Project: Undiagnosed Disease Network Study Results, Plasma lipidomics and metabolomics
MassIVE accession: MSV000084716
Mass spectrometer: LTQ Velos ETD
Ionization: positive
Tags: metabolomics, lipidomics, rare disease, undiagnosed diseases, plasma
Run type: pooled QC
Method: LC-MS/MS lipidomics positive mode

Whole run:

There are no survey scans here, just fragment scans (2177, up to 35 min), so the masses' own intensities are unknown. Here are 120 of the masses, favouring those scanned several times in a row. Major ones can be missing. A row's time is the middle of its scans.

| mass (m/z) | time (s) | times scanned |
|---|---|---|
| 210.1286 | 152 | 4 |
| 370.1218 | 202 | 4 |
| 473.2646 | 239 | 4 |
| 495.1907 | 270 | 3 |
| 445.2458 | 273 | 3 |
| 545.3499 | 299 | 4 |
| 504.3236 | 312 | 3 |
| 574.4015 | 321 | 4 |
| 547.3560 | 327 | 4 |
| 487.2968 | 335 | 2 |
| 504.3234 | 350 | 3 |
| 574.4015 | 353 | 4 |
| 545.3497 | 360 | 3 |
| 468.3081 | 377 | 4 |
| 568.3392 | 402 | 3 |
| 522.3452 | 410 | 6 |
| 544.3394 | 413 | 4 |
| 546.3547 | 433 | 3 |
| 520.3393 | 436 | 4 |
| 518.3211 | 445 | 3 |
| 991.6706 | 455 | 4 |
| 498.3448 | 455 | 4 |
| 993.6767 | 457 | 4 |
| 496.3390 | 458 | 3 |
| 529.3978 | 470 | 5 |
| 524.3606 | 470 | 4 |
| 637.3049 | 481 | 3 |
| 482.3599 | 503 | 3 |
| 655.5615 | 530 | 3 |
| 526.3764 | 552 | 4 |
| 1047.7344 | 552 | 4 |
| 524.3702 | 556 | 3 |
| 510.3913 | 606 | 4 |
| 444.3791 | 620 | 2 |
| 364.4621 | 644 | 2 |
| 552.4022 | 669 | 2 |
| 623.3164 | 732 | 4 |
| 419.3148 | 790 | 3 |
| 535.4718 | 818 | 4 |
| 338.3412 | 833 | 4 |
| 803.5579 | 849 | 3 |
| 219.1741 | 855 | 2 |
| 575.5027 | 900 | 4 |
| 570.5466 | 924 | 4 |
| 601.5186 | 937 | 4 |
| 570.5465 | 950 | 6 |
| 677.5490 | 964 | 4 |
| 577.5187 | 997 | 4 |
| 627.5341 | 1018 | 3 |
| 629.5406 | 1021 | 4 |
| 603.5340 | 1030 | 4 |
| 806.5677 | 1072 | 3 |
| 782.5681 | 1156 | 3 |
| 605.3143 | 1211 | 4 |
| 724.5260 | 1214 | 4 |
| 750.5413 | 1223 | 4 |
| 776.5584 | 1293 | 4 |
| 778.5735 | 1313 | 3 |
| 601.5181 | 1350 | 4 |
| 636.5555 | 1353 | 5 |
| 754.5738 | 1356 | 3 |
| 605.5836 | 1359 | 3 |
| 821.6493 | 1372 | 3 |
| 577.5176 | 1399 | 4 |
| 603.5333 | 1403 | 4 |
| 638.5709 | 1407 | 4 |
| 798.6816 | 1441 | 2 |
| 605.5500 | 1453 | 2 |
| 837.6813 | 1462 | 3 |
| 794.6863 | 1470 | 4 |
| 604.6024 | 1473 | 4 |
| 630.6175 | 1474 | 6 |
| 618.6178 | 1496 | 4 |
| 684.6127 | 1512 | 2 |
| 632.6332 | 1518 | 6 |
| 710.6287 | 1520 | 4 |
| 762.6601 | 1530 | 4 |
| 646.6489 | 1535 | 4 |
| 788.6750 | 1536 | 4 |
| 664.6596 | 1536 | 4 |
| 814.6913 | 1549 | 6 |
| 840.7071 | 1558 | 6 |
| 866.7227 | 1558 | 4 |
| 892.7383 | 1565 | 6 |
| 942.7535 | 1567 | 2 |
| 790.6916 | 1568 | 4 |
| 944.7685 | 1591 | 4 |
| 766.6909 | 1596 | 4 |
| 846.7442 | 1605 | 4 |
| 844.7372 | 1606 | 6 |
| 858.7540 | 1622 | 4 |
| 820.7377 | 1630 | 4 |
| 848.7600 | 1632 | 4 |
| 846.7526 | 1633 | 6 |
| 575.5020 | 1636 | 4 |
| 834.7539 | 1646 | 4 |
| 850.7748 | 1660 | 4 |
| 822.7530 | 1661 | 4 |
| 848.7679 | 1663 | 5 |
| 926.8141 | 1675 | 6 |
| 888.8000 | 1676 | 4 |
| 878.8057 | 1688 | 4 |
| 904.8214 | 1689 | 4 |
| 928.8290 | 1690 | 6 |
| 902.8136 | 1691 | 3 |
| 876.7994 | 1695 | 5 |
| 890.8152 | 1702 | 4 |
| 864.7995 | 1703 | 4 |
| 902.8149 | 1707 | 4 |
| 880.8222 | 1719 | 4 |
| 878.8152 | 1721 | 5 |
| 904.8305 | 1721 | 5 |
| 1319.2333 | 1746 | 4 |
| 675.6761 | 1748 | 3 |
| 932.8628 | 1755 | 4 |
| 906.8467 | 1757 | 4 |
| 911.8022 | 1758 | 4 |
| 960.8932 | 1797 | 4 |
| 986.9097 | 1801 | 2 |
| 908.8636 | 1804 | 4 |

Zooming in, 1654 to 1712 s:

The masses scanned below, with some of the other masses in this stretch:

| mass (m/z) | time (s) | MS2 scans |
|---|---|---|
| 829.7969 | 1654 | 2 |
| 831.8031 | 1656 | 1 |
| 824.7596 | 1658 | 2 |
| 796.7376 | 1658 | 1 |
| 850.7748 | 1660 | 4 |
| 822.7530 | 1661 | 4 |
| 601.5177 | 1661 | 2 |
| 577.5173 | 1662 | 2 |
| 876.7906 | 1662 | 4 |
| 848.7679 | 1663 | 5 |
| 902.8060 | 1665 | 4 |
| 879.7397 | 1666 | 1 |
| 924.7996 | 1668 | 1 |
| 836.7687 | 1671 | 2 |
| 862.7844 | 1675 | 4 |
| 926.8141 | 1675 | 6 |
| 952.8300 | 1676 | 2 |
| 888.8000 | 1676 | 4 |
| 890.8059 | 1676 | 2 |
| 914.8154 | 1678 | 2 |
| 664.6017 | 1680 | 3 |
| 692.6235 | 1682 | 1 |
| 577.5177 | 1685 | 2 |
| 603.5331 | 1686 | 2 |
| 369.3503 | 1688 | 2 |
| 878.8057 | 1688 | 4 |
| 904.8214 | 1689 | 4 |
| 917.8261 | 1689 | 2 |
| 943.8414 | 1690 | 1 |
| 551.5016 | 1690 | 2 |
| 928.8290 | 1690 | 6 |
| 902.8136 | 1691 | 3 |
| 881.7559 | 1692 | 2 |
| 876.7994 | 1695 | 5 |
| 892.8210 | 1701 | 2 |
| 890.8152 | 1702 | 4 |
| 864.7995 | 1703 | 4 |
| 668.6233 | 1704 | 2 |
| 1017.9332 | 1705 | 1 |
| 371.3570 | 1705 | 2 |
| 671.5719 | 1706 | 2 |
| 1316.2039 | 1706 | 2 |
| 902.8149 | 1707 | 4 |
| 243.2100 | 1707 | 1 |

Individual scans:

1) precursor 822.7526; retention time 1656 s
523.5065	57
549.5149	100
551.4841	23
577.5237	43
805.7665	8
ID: Tentative composition C51H100NO6+.

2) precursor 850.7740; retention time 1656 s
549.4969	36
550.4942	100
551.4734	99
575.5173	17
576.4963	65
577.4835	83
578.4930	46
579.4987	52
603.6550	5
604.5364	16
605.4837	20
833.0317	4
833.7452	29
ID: Tentative composition C53H102NO6+. The selected precursor is its M+2 isotope peak.

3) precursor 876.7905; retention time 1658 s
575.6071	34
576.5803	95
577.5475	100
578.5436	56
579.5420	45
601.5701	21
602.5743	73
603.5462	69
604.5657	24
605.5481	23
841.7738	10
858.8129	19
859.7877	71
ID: Tentative composition C55H104NO6+. The selected precursor is its M+2 isotope peak.

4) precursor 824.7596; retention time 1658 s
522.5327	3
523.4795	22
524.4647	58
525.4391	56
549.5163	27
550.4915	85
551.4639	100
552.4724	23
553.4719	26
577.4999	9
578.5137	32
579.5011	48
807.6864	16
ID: Tentative composition C51H100NO6+. The selected precursor is its M+2 isotope peak.

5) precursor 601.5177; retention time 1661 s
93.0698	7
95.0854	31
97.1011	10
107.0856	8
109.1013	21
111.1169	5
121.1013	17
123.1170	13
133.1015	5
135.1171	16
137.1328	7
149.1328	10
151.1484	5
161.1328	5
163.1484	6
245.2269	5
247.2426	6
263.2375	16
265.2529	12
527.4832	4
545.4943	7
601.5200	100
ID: Tentative composition C39H69O4+.
Peak formulas, by exact mass:
- 93.0698 C7H9+
- 95.0854 C7H11+
- 97.1011 C7H13+
- 107.0856 C8H11+
- 109.1013 C8H13+
- 111.1169 C8H15+
- 121.1013 C9H13+
- 123.1170 C9H15+
- 133.1015 C10H13+
- 135.1171 C10H15+
- 137.1328 C10H17+
- 149.1328 C11H17+
- 151.1484 C11H19+
- 161.1328 C12H17+
- 163.1484 C12H19+
- 245.2269 C18H29+
- 247.2426 C18H31+
- 263.2375 C18H31O+
- 265.2529 C18H33O+
- 527.4832 C36H63O2+
- 545.4943 C36H65O3+
- 601.5200 C39H69O4+ (precursor)

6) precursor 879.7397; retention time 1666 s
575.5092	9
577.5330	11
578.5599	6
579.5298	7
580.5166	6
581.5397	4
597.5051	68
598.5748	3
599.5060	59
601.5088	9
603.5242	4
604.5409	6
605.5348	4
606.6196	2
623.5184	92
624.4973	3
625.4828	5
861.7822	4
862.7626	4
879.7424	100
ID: Ion formula C55H100NaO6+; adduct and structure open. Class: Glycerolipids. A better scan would help confirm this.
Peak formulas, by exact mass:
- 597.5051 C34H70NaO6+
- 599.5060 C39H67O4+
- 625.4828 C38H66NaO5+
- 879.7424 C55H100NaO6+ (precursor)

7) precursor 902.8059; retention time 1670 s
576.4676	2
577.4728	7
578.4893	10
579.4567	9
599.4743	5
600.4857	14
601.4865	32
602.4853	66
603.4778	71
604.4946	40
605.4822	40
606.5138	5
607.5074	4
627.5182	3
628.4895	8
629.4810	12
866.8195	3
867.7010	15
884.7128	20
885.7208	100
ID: Tentative composition C57H106NO6+. The selected precursor is its M+2 isotope peak.

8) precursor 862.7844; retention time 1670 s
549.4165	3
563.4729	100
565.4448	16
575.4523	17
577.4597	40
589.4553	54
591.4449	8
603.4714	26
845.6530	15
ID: Ion formula C54H104NO6+; adduct and structure open. A better scan would help confirm this. Some main peaks are unassigned, so the spectrum may be mixed.

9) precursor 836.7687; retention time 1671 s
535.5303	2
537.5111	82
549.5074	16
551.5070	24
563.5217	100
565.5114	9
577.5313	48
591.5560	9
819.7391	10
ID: Ion formula C52H102NO6+; adduct and structure open. A better scan would help confirm this.

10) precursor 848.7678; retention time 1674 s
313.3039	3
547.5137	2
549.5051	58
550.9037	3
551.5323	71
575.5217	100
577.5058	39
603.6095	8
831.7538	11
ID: Tentative composition C53H102NO6+.

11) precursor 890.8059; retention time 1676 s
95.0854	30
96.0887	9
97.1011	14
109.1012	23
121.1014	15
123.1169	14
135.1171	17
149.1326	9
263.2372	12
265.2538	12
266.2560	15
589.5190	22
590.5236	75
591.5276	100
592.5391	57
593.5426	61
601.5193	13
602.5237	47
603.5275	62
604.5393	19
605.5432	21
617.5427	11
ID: Tentative composition C56H106NO6+. The selected precursor is its M+2 isotope peak.

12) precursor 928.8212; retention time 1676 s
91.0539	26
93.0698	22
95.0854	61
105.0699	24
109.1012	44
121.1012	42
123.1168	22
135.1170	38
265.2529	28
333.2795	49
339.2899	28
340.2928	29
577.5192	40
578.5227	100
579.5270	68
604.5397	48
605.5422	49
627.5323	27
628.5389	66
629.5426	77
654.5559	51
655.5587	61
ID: Ion formula C59H108NO6+; adduct and structure open. Class: Glycerolipids. The selected precursor is its M+2 isotope peak.

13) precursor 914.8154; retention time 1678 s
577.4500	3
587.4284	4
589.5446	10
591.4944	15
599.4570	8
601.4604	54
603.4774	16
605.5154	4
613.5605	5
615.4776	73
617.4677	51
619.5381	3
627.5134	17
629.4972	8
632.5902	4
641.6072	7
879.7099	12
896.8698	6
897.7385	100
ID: Tentative composition C58H108NO6+. Some main peaks are unassigned, so the spectrum may be mixed.

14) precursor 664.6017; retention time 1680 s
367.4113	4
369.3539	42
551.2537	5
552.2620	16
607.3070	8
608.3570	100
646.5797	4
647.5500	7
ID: Tentative composition C45H78NO2+. Some main peaks are unassigned, so the spectrum may be mixed.

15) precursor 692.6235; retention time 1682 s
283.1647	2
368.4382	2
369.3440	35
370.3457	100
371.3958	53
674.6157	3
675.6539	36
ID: Tentative composition C47H80NO2+. The selected precursor is its M+2 isotope peak.

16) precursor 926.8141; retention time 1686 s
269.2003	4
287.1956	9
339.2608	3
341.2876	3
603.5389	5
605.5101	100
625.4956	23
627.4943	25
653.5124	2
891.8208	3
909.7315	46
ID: Ion formula C59H108NO6+; adduct and structure open. A better scan would help confirm this.

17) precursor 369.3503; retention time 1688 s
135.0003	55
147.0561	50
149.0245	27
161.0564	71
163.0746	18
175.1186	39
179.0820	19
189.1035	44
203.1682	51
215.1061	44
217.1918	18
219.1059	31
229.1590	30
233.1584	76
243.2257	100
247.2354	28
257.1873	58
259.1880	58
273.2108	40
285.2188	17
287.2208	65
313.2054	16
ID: Ion formula C27H45+; adduct and structure open. A better scan would help confirm this. Some main peaks are unassigned, so the spectrum may be mixed.

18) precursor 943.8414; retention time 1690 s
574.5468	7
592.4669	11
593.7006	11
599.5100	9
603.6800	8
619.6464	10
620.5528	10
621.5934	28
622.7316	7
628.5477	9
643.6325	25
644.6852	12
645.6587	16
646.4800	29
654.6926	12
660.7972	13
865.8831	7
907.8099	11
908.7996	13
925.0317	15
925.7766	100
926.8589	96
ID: Tentative composition C59H111N2O6+. Another ion of the same compound would help confirm this.

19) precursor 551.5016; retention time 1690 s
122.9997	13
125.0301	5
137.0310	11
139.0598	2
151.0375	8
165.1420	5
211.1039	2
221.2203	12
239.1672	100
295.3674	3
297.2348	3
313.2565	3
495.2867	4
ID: Ion formula C35H67O4+; adduct and structure open. A better scan would help confirm this. Some main peaks are unassigned, so the spectrum may be mixed.

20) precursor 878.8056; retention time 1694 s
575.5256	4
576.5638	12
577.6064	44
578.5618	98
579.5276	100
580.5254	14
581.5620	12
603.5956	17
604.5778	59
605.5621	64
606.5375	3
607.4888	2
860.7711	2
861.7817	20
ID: Tentative composition C55H106NO6+. The selected precursor is its M+2 isotope peak.

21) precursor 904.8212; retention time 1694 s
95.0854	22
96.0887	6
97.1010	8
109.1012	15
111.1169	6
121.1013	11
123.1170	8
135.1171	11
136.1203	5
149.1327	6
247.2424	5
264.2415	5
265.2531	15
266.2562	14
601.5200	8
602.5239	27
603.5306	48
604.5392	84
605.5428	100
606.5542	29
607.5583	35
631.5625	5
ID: Ion formula C57H108NO6+; adduct and structure open. The selected precursor is its M+2 isotope peak.

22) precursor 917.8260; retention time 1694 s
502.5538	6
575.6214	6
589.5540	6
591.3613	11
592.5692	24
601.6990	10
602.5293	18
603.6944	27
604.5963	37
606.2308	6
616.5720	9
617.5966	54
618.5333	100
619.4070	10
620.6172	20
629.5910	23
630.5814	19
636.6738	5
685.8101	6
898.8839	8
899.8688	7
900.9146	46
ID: Tentative composition C57H109N2O6+. Another ion of the same compound would help confirm this.
Peak formulas, by exact mass:
- 592.5692 C38H74NO3+
- 602.5293 C39H70O4+•
- 617.5966 C40H77N2O2+
- 618.5333 C38H70N2O4+•
- 630.5814 C41H76NO3+

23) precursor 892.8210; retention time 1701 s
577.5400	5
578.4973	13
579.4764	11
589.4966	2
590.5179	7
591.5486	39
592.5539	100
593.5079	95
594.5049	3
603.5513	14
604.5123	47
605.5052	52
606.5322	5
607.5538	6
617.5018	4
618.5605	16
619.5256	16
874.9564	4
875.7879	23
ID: Tentative composition C56H108NO6+. The selected precursor is its M+2 isotope peak.

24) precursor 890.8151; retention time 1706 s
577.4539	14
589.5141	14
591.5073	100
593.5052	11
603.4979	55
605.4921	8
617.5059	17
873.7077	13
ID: Ion formula C56H108NO6+; adduct and structure open. A better scan would help confirm this. Some main peaks are unassigned, so the spectrum may be mixed.

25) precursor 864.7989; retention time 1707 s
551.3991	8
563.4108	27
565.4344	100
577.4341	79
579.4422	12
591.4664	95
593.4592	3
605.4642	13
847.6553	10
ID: Ion formula C54H106NO6+; adduct and structure open. A better scan would help confirm this. Some main peaks are unassigned, so the spectrum may be mixed.

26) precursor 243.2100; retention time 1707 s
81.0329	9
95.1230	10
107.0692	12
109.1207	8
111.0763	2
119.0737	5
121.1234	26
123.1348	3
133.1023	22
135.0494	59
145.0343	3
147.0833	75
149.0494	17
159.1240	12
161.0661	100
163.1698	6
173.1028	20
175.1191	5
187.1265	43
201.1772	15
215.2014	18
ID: Ion formula C18H27+; adduct and structure open. A better scan would help confirm this. Some main peaks are unassigned, so the spectrum may be mixed.

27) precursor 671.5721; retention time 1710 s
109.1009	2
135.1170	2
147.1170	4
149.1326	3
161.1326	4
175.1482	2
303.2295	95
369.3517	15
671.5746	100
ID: A weak lead: CE 18:2, C45H76O2, [M+Na]+.
Peak formulas, by exact mass:
- 147.1170 C11H15+
- 161.1326 C12H17+
- 303.2295 C18H32NaO2+
- 369.3517 C27H45+
- 671.5746 C45H76NaO2+ (precursor)

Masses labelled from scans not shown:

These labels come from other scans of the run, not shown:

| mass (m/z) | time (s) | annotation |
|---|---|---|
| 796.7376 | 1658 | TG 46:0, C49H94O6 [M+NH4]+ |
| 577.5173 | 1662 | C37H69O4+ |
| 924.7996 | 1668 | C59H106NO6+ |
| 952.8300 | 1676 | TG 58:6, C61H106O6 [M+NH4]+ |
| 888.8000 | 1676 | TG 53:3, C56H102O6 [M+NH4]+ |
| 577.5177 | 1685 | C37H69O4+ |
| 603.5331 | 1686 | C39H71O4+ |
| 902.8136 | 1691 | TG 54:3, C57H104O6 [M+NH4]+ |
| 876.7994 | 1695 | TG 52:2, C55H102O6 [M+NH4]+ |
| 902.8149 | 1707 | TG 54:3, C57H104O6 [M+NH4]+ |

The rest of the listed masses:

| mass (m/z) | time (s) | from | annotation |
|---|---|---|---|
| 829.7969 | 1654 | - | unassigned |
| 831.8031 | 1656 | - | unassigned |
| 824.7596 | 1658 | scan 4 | perhaps an isotope peak of C51H100NO6+ |
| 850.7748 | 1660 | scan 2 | perhaps an isotope peak of C53H102NO6+ |
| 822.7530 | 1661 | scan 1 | tentatively C51H100NO6+ |
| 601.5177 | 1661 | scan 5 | tentatively C39H69O4+ |
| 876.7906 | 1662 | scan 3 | perhaps an isotope peak of C55H104NO6+ |
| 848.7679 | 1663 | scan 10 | tentatively C53H102NO6+ |
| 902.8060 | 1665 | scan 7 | perhaps an isotope peak of C57H106NO6+ |
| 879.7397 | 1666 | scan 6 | probably C55H100NaO6+ |
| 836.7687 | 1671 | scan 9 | probably C52H102NO6+ |
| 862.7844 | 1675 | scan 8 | probably C54H104NO6+ (the spectrum may be mixed) |
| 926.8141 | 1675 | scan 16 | probably C59H108NO6+ |
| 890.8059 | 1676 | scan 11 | perhaps an isotope peak of C56H106NO6+ |
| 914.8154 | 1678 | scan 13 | tentatively C58H108NO6+ (the spectrum may be mixed) |
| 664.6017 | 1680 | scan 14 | tentatively C45H78NO2+ (the spectrum may be mixed) |
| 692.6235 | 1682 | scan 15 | perhaps an isotope peak of C47H80NO2+ |
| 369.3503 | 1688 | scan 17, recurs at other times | probably C27H45+ (the spectrum may be mixed) (perhaps background, or a peak's tail) |
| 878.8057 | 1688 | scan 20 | perhaps an isotope peak of C55H106NO6+ |
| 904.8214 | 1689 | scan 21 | perhaps an isotope peak of C57H108NO6+ |
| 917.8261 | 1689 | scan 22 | tentatively C57H109N2O6+ |
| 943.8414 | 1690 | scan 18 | tentatively C59H111N2O6+ |
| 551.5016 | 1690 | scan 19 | probably C35H67O4+ (the spectrum may be mixed) |
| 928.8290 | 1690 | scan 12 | perhaps an isotope peak of C59H108NO6+ |
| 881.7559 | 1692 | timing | probably [M+Na]+ of the molecule that gives 876.7994 (TG 52:2) |
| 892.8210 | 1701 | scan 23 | perhaps an isotope peak of C56H108NO6+ |
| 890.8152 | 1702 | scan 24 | probably C56H108NO6+ (the spectrum may be mixed) |
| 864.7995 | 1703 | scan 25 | probably C54H106NO6+ (the spectrum may be mixed) |
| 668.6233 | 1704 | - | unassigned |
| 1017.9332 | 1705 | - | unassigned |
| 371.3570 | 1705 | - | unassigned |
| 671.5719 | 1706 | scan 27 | tentatively CE 18:2, C45H76O2 [M+Na]+ |
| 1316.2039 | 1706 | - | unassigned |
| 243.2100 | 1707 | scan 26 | probably C18H27+ (the spectrum may be mixed) |

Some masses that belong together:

- At 1695 s, 2 masses probably come from one molecule, TG 52:2 (C55H102O6): 876.7994 [M+NH4]+ and 881.7559 [M+Na]+.